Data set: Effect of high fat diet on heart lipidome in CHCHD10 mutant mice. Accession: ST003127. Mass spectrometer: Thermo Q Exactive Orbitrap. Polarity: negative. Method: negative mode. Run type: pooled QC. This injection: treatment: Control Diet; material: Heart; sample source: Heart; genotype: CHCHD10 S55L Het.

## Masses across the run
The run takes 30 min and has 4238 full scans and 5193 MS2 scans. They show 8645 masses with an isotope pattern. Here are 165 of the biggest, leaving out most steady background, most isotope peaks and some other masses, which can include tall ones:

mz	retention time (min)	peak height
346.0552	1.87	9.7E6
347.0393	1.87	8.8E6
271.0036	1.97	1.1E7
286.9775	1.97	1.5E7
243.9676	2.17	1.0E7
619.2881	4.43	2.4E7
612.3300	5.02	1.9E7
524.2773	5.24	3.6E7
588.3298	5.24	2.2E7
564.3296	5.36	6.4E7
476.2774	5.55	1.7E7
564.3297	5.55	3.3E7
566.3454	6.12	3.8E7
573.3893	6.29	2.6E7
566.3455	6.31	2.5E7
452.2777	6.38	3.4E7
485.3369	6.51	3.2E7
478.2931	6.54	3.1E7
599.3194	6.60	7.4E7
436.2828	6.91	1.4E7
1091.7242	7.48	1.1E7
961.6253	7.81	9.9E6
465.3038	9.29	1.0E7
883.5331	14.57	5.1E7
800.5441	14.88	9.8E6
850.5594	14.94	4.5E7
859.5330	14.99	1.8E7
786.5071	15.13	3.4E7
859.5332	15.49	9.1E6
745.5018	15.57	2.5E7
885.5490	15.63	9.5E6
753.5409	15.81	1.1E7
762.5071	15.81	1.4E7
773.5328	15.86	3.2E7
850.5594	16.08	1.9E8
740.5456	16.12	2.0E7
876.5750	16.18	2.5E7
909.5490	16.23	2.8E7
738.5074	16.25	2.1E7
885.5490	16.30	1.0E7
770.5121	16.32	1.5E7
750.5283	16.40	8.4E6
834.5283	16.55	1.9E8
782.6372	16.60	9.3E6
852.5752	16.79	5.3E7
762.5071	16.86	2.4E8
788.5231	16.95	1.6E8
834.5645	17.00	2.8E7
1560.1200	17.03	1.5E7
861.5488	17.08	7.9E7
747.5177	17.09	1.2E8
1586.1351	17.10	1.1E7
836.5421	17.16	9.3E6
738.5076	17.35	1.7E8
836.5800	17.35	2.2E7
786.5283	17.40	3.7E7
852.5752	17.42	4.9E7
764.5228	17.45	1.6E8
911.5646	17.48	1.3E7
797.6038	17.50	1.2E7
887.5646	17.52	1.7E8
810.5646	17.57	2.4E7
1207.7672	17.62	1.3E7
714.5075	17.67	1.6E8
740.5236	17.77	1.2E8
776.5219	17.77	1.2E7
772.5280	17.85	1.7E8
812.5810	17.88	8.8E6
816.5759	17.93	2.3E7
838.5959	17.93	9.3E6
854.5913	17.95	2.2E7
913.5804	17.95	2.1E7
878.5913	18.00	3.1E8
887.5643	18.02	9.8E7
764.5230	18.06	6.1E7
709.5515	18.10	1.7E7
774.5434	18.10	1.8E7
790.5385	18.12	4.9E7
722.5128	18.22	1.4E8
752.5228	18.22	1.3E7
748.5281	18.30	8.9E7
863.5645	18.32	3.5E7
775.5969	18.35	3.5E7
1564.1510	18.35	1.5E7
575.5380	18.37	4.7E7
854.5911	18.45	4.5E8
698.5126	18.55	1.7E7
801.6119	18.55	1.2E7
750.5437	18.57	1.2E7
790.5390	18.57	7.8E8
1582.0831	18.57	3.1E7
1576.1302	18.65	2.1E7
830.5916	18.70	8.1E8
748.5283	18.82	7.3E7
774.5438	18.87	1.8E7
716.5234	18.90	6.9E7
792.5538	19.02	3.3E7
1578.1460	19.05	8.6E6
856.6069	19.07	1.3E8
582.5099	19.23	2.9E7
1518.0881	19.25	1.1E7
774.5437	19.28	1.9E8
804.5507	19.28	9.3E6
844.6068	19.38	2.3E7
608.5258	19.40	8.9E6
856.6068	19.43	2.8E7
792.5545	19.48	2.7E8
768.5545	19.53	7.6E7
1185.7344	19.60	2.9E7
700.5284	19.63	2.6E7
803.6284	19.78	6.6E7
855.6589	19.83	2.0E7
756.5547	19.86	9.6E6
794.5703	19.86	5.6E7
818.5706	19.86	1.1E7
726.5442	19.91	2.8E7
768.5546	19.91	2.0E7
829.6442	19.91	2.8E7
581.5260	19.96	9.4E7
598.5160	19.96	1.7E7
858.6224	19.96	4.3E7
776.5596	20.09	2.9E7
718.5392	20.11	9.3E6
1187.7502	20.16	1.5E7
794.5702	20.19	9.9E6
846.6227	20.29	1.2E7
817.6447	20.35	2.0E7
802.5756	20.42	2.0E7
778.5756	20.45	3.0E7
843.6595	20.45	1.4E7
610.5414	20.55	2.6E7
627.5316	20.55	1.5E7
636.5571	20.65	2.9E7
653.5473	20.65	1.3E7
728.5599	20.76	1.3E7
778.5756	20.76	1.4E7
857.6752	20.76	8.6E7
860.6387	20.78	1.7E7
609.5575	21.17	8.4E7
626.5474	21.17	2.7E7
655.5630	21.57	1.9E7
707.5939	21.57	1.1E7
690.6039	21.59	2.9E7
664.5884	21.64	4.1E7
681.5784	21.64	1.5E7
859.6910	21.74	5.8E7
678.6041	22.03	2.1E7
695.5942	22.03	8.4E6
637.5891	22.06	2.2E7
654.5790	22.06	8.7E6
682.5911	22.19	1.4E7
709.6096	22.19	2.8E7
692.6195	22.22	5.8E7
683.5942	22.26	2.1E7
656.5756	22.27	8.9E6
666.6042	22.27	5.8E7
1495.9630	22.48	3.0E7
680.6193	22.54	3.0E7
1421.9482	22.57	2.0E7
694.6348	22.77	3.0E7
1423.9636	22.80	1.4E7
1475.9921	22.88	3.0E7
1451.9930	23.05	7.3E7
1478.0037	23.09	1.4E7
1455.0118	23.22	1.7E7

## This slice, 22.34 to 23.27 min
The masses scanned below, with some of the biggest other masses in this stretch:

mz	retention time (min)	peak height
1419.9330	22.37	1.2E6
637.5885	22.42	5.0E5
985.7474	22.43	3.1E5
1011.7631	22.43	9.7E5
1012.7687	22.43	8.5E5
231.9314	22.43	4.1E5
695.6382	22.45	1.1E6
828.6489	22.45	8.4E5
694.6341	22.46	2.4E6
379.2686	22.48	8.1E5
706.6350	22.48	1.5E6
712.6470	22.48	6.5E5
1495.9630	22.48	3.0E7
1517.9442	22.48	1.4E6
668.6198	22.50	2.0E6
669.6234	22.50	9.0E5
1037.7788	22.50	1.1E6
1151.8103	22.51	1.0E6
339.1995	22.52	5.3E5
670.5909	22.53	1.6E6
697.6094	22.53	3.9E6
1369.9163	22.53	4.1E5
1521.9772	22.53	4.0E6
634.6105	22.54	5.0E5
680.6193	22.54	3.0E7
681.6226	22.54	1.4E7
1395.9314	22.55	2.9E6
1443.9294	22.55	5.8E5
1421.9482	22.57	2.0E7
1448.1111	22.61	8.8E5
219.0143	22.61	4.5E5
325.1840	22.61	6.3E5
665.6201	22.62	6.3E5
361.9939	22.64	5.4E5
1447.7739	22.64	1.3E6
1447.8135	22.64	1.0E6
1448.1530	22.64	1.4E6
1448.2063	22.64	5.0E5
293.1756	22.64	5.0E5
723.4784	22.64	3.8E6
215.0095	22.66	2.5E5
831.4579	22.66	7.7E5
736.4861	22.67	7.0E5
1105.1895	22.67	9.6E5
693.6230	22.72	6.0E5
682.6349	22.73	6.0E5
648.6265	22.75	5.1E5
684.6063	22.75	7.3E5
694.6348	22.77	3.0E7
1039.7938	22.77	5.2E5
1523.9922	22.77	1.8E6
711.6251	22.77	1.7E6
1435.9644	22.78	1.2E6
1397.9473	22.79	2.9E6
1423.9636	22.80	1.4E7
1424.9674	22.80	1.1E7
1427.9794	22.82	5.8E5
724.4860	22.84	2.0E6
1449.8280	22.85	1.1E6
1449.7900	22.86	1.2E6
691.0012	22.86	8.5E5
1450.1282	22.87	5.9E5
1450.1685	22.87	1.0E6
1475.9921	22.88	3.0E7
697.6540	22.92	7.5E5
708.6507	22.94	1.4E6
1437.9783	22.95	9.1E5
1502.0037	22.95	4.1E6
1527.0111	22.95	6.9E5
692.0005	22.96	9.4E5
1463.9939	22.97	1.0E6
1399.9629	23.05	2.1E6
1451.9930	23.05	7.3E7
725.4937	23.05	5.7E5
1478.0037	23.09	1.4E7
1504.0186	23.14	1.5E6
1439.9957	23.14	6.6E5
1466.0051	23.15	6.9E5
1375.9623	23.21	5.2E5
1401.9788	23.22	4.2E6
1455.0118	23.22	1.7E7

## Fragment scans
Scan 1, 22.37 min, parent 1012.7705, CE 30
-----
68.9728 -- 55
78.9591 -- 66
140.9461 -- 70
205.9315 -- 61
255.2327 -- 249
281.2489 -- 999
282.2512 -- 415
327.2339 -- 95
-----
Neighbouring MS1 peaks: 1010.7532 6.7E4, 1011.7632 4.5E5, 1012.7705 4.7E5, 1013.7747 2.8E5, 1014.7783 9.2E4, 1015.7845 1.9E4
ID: Best ion formula, uncertain: C58H108O11P-. The selected precursor is its M+1 isotope peak. Estimated probability 0.65.

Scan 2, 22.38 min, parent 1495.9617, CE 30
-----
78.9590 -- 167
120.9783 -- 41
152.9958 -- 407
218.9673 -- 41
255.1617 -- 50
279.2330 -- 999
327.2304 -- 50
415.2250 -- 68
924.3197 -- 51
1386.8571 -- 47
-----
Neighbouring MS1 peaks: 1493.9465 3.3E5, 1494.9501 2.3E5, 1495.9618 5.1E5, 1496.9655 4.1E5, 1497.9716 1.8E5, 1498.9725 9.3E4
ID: Best ion formula, uncertain: C85H141O17P2-. This scan alone may not settle the call. Estimated probability 0.75.
Peak formulas, by exact mass: 415.2250 C21H36O6P-; 327.2304 C15H36O5P-; 279.2330 C18H31O2-; 152.9958 C3H6O5P-; 78.9590 O3P-

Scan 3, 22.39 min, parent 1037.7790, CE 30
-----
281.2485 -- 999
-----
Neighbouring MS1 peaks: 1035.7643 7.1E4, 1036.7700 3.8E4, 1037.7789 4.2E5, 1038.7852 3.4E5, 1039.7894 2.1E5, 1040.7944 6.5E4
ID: C60H110O11P-; most likely C60H111O11P as [M-H]-. No structure assigned. Estimated probability 0.72.
Peak formulas, by exact mass: 281.2485 C18H33O2-
Chance of each structure for C60H111O11P [M-H]-: 0.42 CCCCCCCCC=CCCCCCCCC(=O)OCC(O)COP(=O)(O)OCC(COC(=O)CCCCCCCC=CCCCCCCCC)OC(=O)CCCCCCCC=CCCCCCCCC; 0.58 none of these

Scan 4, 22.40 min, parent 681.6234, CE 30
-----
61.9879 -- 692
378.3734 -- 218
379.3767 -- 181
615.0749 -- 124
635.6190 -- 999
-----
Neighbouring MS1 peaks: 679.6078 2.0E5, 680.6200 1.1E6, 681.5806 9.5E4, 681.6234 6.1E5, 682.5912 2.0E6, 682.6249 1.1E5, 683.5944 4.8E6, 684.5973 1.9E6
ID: Ion formula C42H82NO5-; adduct and structure open. The selected precursor is its M+1 isotope peak.

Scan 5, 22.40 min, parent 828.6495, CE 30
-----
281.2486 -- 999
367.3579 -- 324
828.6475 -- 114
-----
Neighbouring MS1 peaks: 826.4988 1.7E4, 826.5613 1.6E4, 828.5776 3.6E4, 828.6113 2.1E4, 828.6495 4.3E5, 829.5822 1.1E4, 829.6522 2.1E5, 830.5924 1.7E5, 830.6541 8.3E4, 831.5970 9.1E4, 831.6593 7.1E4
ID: Level 3: PE 18:1_24:0 | C47H92NO8P | [M-H]-.
Peak formulas, by exact mass: 828.6475 C47H91NO8P- (precursor); 367.3579 C24H47O2-; 281.2486 C18H33O2-

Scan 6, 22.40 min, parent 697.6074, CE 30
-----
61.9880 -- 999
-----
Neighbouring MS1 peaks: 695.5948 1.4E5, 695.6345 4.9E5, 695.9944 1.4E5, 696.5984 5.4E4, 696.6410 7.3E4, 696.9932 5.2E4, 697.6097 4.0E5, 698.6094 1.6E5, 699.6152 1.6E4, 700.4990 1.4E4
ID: Candidate ion formulas, none certain: C41H81N2O6- 0.12.

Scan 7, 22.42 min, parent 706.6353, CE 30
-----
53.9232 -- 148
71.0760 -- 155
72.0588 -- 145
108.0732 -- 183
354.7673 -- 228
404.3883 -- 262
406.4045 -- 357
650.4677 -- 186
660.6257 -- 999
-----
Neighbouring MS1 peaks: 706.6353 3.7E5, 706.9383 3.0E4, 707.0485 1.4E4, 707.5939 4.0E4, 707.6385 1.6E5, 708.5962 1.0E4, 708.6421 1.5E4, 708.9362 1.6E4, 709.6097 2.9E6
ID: Best ion formula, uncertain: C44H84NO5-.

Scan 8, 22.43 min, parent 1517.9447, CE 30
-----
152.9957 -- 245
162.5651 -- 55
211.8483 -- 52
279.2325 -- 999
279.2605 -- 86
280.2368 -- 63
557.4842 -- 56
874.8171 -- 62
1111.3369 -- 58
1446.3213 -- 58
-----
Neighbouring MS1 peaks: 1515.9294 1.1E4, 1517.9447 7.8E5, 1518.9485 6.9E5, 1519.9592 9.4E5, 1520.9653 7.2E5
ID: Likely the lipid CL 76:12 (C85H142O17P2, [M+Na-2H]-). Another ion of the same compound would help confirm this. Estimated probability 0.72.
Peak formulas, by exact mass: 279.2325 C18H31O2-

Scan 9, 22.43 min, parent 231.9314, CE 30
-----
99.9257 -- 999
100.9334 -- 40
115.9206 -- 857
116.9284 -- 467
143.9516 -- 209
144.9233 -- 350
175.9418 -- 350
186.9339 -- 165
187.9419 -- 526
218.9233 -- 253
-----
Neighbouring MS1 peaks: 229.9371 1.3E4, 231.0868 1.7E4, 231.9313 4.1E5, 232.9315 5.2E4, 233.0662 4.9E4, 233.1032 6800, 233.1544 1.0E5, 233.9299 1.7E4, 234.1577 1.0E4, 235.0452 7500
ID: Likely inorganic or metal-containing ion. Estimated probability 0.80.

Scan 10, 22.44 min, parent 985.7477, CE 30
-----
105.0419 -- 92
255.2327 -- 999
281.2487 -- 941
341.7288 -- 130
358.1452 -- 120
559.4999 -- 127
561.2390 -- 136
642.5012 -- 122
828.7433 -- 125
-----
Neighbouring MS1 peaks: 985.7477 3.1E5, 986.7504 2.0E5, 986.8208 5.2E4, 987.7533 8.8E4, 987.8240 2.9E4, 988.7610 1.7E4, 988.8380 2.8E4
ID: Best ion formula, uncertain: C56H106O11P-. Estimated probability 0.56.
Peak formulas, by exact mass: 281.2487 C18H33O2-; 255.2327 C16H31O2-
Chance of each structure for C56H107O11P [M-H]-: 0.12 CCCCCCCCC=CCCCCCCCC(=O)OCC(COP(=O)(O)OCC(CO)OC(=O)CCCCCCCCCCC)OC(=O)CCCCCCCCCCCCCCCCCCC; 0.06 CCCCCCCCC=CCCCCCCCC(=O)OCC(COP(=O)(O)OCC(CO)OC(=O)CCCCCCCCCCCCCCC)OC(=O)CCCCCCCCCCCCCCC; 0.05 CCCCCCCCC=CCCCCCCCC(=O)OC(CO)COP(=O)(O)OCC(COC(=O)CCCCCCCCCCC)OC(=O)CCCCCCCCCCCCCCCCCCC; 0.03 CCCCCCCCC=CCCCCCCCC(=O)OC(COC(=O)CCCCCCCCCCCCCCCCCCC)COP(=O)(O)OCC(CO)OC(=O)CCCCCCCCCCC; 0.03 CCCCCCCCC=CCCCCCCCC(=O)OC(COC(=O)CCCCCCCCCCCCC)COP(=O)(O)OCC(CO)OC(=O)CCCCCCCCCCCCCCCCC; 0.71 none of these

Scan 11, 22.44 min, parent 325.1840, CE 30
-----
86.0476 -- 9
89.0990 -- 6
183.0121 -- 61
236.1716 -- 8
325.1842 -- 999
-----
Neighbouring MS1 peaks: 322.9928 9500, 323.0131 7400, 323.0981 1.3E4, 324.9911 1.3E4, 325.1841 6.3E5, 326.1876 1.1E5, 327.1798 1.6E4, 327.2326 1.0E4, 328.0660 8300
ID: C18H29O3S-; most likely C18H30O3S as [M-H]-. No structure assigned. Estimated probability 0.78.
Peak formulas, by exact mass: 325.1842 C18H29O3S- (precursor); 183.0121 C8H7O3S-

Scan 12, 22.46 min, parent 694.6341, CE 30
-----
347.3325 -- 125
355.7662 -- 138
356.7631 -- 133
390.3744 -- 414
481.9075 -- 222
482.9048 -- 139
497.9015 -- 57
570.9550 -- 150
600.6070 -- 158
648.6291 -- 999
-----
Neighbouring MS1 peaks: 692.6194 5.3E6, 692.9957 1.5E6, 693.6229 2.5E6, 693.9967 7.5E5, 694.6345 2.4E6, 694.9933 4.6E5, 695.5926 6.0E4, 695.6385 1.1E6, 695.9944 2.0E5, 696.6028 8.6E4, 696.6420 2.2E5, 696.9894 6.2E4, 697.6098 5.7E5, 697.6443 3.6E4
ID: Ion formula C43H84NO5-; adduct and structure open. Estimated probability 0.97. Class: Sphingolipids.
Peak formulas, by exact mass: 648.6291 C42H82NO3- (CH2O2 lost); 600.6070 C41H78NO- (C2H6O4 lost); 390.3744 C26H48NO-; 347.3325 C24H43O-

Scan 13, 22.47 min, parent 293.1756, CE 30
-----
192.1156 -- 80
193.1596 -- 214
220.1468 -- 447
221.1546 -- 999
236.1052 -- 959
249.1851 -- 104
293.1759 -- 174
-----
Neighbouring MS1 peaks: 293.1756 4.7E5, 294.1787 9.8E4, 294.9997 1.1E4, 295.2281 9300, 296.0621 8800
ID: [M-H]- of C17H26O4; probably CC(C)(C)C1=CC(O)(CCC(=O)O)C=C(C(C)(C)C)C1=O or a near isomer. Estimated probability 0.82.
Peak formulas, by exact mass: 293.1759 C17H25O4- (precursor); 249.1851 C16H25O2- (CO2 lost); 236.1052 C13H16O4-•; 221.1546 C14H21O2- (C3H4O2 lost); 220.1468 C14H20O2-•; 193.1596 C13H21O-
Chance of each structure for C17H26O4 [M-H]-: 0.46 CC(C)(C)C1=CC(O)(CCC(=O)O)C=C(C(C)(C)C)C1=O; 0.54 none of these

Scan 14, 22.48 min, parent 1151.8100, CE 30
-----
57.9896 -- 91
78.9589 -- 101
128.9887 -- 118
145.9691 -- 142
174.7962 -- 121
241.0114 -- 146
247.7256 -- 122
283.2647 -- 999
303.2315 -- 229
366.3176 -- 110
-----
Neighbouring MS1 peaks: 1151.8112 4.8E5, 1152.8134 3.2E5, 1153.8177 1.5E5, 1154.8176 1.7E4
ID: Tentatively the lipid PI O-54:6 (C63H113O12P, [M+CH3COO]-). Estimated probability 0.59.
Peak formulas, by exact mass: 283.2647 C18H35O2-; 241.0114 C6H10O8P-; 78.9589 O3P-

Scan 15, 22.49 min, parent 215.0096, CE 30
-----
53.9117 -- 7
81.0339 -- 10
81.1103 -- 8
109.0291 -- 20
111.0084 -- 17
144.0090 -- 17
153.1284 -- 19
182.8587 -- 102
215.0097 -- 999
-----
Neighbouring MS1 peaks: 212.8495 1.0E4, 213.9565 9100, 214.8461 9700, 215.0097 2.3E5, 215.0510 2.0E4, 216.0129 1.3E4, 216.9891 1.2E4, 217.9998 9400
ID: Best ion formula, uncertain: C10H3N2O4-.

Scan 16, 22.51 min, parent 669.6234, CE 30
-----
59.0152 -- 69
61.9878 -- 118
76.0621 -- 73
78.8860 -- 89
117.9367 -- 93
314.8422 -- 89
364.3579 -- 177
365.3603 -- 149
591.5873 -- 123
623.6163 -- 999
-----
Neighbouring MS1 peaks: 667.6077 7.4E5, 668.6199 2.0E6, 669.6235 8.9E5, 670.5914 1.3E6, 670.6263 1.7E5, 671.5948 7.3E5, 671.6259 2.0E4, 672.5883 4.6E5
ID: Likely inorganic or metal-containing ion. Estimated probability 0.80.

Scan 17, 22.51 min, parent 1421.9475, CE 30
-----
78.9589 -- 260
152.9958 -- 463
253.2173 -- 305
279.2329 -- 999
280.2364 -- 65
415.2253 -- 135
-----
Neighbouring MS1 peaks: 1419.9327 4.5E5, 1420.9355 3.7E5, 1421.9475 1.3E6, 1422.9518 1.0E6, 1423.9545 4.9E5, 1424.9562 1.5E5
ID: C79H139O17P2-; most likely C79H140O17P2 as [M-H]-. No structure assigned. Estimated probability 0.72.
Peak formulas, by exact mass: 415.2253 C21H36O6P-; 279.2329 C18H31O2-; 253.2173 C16H29O2-; 152.9958 C3H6O5P-; 78.9589 O3P-

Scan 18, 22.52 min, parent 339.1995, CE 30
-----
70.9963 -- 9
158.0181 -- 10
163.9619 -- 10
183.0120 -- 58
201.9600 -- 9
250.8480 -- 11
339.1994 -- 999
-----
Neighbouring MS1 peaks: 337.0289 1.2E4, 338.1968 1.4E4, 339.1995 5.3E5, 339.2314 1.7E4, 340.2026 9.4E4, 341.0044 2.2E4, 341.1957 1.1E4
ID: Candidate ion formulas, none certain: C19H31O3S- 0.61. Top candidate: [M-H]- of C19H32O3S. Assuming C19H31O3S-: fragments: 183.0120 C8H7O3S-, 70.9963 C3H3S-.

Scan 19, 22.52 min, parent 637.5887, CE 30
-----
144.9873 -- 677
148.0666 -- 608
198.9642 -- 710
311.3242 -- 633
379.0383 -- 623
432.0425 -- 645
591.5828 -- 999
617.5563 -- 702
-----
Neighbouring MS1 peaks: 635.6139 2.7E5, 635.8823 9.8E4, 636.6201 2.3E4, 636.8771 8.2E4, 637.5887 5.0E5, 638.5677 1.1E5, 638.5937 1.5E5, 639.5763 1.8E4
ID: Best ion formula, uncertain: C39H77N2O4-. Much of the strong signal is not assigned to this ion.

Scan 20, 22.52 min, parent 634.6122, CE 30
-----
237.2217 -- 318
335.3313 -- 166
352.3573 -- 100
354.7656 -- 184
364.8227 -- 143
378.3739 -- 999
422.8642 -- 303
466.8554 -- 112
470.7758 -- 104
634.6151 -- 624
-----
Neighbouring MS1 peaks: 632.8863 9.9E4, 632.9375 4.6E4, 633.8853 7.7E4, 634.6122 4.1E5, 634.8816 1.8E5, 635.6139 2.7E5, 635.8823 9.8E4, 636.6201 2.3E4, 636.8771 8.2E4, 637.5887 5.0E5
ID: Tentatively the lipid Cer 41:1;O2 (C41H81NO3, [M-H]-). Estimated probability 0.66.
Peak formulas, by exact mass: 634.6151 C41H80NO3- (precursor); 378.3739 C25H48NO-; 352.3573 C23H46NO-; 335.3313 C23H43O-; 237.2217 C16H29O-

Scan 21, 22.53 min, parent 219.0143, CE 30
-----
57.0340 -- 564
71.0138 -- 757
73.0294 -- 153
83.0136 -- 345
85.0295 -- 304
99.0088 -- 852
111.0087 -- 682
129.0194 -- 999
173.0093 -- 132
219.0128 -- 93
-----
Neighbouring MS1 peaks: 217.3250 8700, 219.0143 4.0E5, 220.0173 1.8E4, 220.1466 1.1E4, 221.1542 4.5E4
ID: Ion formula C7H7O8-; adduct and structure open. Estimated probability 0.99.
Peak formulas, by exact mass: 219.0128 C7H7O8- (precursor); 173.0093 C6H5O6- (CH2O2 lost); 129.0194 C5H5O4- (C2H2O4 lost); 111.0087 C5H3O3-; 99.0088 C4H3O3-; 85.0295 C4H5O2-; 83.0136 C4H3O2-; 73.0294 C3H5O2-; 71.0138 C3H3O2-; 57.0340 C3H5O-

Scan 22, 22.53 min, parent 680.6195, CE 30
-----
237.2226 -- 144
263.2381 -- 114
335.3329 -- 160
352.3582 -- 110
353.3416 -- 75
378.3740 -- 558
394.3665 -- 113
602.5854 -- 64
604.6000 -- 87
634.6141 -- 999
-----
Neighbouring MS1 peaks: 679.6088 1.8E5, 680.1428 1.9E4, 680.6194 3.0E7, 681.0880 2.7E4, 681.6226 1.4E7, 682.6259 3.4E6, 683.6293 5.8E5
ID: Ion formula C42H82NO5-; adduct and structure open. Estimated probability 1.00. Class: Sphingolipids.
Peak formulas, by exact mass: 634.6141 C41H80NO3- (CH2O2 lost); 378.3740 C25H48NO-; 353.3416 C23H45O2-; 352.3582 C23H46NO-; 263.2381 C18H31O-; 237.2226 C16H29O-

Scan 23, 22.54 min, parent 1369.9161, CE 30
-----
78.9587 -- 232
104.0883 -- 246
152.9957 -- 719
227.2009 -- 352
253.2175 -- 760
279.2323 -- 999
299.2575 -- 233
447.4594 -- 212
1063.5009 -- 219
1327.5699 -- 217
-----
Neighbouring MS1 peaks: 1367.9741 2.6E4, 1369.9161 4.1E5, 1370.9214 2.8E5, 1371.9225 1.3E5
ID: Best ion formula, uncertain: C75H135O17P2-. Estimated probability 0.52.
Peak formulas, by exact mass: 279.2323 C18H31O2-; 253.2175 C16H29O2-; 227.2009 C14H27O2-; 152.9957 C3H6O5P-; 78.9587 O3P-

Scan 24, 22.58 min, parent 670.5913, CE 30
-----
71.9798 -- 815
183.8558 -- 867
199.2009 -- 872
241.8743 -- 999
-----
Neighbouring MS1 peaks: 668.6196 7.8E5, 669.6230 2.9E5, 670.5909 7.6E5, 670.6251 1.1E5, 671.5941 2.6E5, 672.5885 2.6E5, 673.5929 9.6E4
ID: Comes out with scan 22, and together they fit one molecule, C41H81NO3, as [M+HCOO]- there and [M+Cl]- here. Without that clue: Likely inorganic or metal-containing ion. Estimated probability 0.65.

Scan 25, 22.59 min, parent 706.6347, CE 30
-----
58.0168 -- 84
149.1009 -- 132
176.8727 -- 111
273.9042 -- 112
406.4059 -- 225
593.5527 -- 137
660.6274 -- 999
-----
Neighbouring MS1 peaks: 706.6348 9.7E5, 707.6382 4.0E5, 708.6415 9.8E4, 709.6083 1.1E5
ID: Ion formula C44H84NO5-; adduct and structure open. Estimated probability 0.97.
Peak formulas, by exact mass: 660.6274 C43H82NO3- (CH2O2 lost); 593.5527 C38H73O4-; 406.4059 C27H52NO-

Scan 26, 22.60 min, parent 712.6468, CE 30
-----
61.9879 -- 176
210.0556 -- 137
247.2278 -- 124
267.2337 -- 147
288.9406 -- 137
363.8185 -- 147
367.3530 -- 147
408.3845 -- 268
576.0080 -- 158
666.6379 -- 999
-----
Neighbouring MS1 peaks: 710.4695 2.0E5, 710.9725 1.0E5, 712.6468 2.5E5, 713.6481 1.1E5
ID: Best ion formula, uncertain: C43H86NO6-. Estimated probability 0.86. Class: Sphingolipids.
Peak formulas, by exact mass: 666.6379 C42H84NO4- (CH2O2 lost); 408.3845 C26H50NO2-; 267.2337 C17H31O2-; 247.2278 C14H31O3-

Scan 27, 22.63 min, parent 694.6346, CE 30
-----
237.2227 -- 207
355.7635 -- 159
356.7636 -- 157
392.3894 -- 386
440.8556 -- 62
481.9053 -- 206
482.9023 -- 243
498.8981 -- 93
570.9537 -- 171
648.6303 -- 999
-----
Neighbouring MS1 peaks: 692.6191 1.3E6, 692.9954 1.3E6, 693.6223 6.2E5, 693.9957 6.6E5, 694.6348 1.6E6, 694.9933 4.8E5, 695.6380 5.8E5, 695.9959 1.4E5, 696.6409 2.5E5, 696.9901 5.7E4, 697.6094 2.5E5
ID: Ion formula C43H84NO5-; adduct and structure open. Estimated probability 1.00. Class: Sphingolipids.
Peak formulas, by exact mass: 648.6303 C42H82NO3- (CH2O2 lost); 392.3894 C26H50NO-; 237.2227 C16H29O-

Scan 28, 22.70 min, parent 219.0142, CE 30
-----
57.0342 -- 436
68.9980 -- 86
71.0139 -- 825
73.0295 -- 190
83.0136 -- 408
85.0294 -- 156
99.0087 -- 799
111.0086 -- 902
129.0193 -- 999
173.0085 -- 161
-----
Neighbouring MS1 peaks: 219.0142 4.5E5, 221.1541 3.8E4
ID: Ion formula C7H7O8-; adduct and structure open. Estimated probability 0.99.
Peak formulas, by exact mass: 173.0085 C6H5O6- (CH2O2 lost); 129.0193 C5H5O4- (C2H2O4 lost); 111.0086 C5H3O3-; 99.0087 C4H3O3-; 85.0294 C4H5O2-; 83.0136 C4H3O2-; 73.0295 C3H5O2-; 71.0139 C3H3O2-; 68.9980 C3HO2-; 57.0342 C3H5O-

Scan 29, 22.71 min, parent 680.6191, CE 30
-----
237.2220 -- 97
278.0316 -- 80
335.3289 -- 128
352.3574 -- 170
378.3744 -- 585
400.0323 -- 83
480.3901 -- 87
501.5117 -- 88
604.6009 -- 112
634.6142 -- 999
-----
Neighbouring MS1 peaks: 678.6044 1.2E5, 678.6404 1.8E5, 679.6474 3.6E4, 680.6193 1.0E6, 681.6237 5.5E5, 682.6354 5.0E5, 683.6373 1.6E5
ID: Ion formula C42H82NO5-; adduct and structure open. Estimated probability 1.00. Class: Sphingolipids.
Peak formulas, by exact mass: 634.6142 C41H80NO3- (CH2O2 lost); 378.3744 C25H48NO-; 352.3574 C23H46NO-; 237.2220 C16H29O-

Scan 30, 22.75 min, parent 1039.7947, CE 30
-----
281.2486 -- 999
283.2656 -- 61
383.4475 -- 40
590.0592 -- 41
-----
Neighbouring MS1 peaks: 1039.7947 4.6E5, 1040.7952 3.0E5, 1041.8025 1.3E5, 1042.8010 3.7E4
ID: C60H112O11P-; most likely C60H113O11P as [M-H]-. No structure assigned. Estimated probability 0.72.
Peak formulas, by exact mass: 281.2486 C18H33O2-
Chance of each structure for C60H113O11P [M-H]-: 0.16 CCCCCCCCC=CCCCCCCCC(=O)OC(CO)COP(=O)(O)OCC(COC(=O)CCCCCCCCCCCCCCCCC)OC(=O)CCCCCCCC=CCCCCCCCC; 0.06 CCCCCCCCC=CCCCCCCCC(=O)OCC(COP(=O)(O)OCC(CO)OC(=O)CCCCCCCCCCCCCCCCC)OC(=O)CCCCCCCC=CCCCCCCCC; 0.04 CCCCC=CCCCCCCCC(=O)OC(CO)COP(=O)(O)OCC(COC(=O)CCCCCCCC=CCCCCCCCC)OC(=O)CCCCCCCCCCCCCCCCCCCCC; 0.04 CCCCCCCCC=CCCCCCCCCCCCC(=O)OC(COC(=O)CCCCCCCC=CCCCCCCCC)COP(=O)(O)OCC(CO)OC(=O)CCCCCCCCCCCCC; 0.03 CCCCCCCCC=CCCCCCCCCCCCC(=O)OCC(COP(=O)(O)OCC(CO)OC(=O)CCCCCCCCCCCCC)OC(=O)CCCCCCCC=CCCCCCCCC; 0.67 none of these

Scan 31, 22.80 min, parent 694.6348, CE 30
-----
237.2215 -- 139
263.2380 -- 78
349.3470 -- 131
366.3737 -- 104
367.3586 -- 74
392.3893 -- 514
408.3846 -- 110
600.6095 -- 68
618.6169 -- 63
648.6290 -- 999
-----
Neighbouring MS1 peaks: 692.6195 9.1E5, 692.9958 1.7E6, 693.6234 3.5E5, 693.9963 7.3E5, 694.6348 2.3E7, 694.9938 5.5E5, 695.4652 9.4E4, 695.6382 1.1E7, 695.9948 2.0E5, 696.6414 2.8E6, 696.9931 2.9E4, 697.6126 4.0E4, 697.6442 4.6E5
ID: Ion formula C43H84NO5-; adduct and structure open. Estimated probability 1.00.
Peak formulas, by exact mass: 648.6290 C42H82NO3- (CH2O2 lost); 618.6169 C41H80NO2- (C2H4O3 lost); 600.6095 C41H78NO- (C2H6O4 lost); 408.3846 C26H50NO2-; 392.3893 C26H50NO-; 367.3586 C24H47O2-; 366.3737 C24H48NO-; 349.3470 C24H45O-; 263.2380 C18H31O-; 237.2215 C16H29O-

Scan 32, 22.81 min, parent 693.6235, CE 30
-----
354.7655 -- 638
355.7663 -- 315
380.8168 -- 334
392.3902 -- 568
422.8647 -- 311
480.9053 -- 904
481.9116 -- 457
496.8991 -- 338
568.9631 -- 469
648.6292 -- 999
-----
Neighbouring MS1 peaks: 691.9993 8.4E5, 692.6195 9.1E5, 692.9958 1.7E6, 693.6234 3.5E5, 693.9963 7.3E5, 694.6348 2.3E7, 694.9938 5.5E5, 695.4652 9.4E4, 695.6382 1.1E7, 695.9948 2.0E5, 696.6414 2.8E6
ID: Ion formula C43H82NO5-; adduct and structure open. The selected precursor is its M+1 isotope peak. The spectrum may be mixed.

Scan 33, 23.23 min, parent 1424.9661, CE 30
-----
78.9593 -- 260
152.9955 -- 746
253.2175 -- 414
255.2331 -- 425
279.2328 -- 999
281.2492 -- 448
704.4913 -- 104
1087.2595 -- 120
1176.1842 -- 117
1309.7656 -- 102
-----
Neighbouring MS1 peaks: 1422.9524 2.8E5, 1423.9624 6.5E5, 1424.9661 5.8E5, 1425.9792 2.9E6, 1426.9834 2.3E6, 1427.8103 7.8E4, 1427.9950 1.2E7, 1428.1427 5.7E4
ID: C79H141O17P2-; most likely C79H142O17P2 as [M-H]-. No structure assigned. Estimated probability 0.77. Class: Glycerophospholipids. The selected precursor is its M+1 isotope peak.

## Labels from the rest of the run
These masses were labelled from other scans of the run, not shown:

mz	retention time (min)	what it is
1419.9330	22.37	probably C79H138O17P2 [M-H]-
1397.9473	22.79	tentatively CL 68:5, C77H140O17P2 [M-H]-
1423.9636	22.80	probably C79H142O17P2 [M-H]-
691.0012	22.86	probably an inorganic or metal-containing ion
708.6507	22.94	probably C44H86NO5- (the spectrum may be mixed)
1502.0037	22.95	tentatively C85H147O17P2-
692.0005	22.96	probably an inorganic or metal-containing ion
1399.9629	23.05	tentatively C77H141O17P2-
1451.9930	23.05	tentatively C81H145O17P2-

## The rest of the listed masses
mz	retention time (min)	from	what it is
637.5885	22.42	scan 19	tentatively C39H77N2O4- (the spectrum may be mixed)
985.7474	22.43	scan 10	tentatively C56H106O11P-
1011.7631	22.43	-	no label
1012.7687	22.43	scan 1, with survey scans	probably an isotope peak of 1011.7631
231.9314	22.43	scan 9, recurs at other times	probably an inorganic or metal-containing ion (perhaps background, or a peak's tail)
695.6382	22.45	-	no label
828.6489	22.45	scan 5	PE 18:1_24:0, C47H92NO8P [M-H]-
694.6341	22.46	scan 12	C43H84NO5-
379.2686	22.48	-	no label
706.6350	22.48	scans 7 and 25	tentatively C44H84NO5-
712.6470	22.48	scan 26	tentatively C43H86NO6-
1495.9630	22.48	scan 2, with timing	probably [M-H]- of the molecule that gives 1517.9442 (likely CL 76:12)
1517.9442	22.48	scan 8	likely CL 76:12, C85H142O17P2 [M+Na-2H]-
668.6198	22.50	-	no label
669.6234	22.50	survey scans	probably an isotope peak of 668.6198
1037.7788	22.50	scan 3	probably C60H111O11P [M-H]-
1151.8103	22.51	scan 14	tentatively PI O-54:6, C63H113O12P [M+CH3COO]-
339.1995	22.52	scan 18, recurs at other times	no label (perhaps background, or a peak's tail)
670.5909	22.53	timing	probably [M+Cl]- of the molecule that gives 680.6193 (C41H81NO3)
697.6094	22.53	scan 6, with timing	probably [M+NO3]- of the molecule that gives 680.6193 (C41H81NO3)
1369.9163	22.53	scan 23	tentatively C75H135O17P2-
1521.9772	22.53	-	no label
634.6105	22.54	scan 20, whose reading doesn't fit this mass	no label
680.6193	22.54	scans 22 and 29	C42H82NO5-, which with 670.5909 and 697.6094 fits [M+HCOO]- of C41H81NO3
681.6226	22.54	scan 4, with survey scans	probably an isotope peak of 680.6193
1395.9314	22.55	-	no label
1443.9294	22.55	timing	probably [M+Na-2H]- of the molecule that gives 1421.9482 (C79H140O17P2)
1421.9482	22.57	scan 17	probably C79H140O17P2 [M-H]-
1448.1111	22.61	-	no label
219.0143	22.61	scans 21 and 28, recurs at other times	C7H7O8- (perhaps background, or a peak's tail)
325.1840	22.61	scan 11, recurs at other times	probably C18H30O3S [M-H]- (perhaps background, or a peak's tail)
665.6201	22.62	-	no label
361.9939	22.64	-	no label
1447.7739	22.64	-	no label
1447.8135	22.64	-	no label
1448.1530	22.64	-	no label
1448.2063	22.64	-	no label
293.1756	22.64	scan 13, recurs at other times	likely CC(C)(C)C1=CC(O)(CCC(=O)O)C=C(C(C)(C)C)C1=O or an isomer, C17H26O4 [M-H]-, usually a lab contaminant (perhaps background, or a peak's tail)
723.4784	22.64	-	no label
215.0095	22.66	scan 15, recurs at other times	tentatively C10H3N2O4- (perhaps background, or a peak's tail)
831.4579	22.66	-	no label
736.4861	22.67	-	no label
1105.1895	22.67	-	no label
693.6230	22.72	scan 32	perhaps an isotope peak of C43H82NO5-
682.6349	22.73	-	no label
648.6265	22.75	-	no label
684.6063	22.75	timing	probably [M+Cl]- of the molecule that gives 694.6348 (C42H83NO3)
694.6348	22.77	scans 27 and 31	C43H84NO5-, which with 684.6063 and 711.6251 fits [M+HCOO]- of C42H83NO3
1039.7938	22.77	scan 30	probably C60H113O11P [M-H]-
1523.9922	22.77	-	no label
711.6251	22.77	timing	probably [M+NO3]- of the molecule that gives 694.6348 (C42H83NO3)
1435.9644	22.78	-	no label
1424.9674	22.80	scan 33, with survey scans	probably an isotope peak of 1423.9636
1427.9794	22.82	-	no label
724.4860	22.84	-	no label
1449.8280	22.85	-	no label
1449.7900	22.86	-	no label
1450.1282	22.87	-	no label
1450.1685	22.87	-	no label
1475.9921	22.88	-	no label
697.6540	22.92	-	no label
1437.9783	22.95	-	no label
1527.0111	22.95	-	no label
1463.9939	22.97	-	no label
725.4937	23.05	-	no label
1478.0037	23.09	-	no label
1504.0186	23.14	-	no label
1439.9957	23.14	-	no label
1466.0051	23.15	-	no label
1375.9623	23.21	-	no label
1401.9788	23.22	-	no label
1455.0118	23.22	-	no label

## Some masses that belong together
- At 22.48 min, 2 masses probably come from one molecule, likely CL 76:12 (C85H142O17P2): 1517.9442 [M+Na-2H]- and 1495.9630 [M-H]-.
- At 22.54 min, 3 masses probably come from one molecule, C41H81NO3: 680.6193 [M+HCOO]-, 670.5909 [M+Cl]- and 697.6094 [M+NO3]-.
- At 22.57 min, 2 masses probably come from one molecule, C79H140O17P2: 1421.9482 [M-H]- and 1443.9294 [M+Na-2H]-.
- At 22.77 min, 3 masses probably come from one molecule, C42H83NO3: 694.6348 [M+HCOO]-, 684.6063 [M+Cl]- and 711.6251 [M+NO3]-.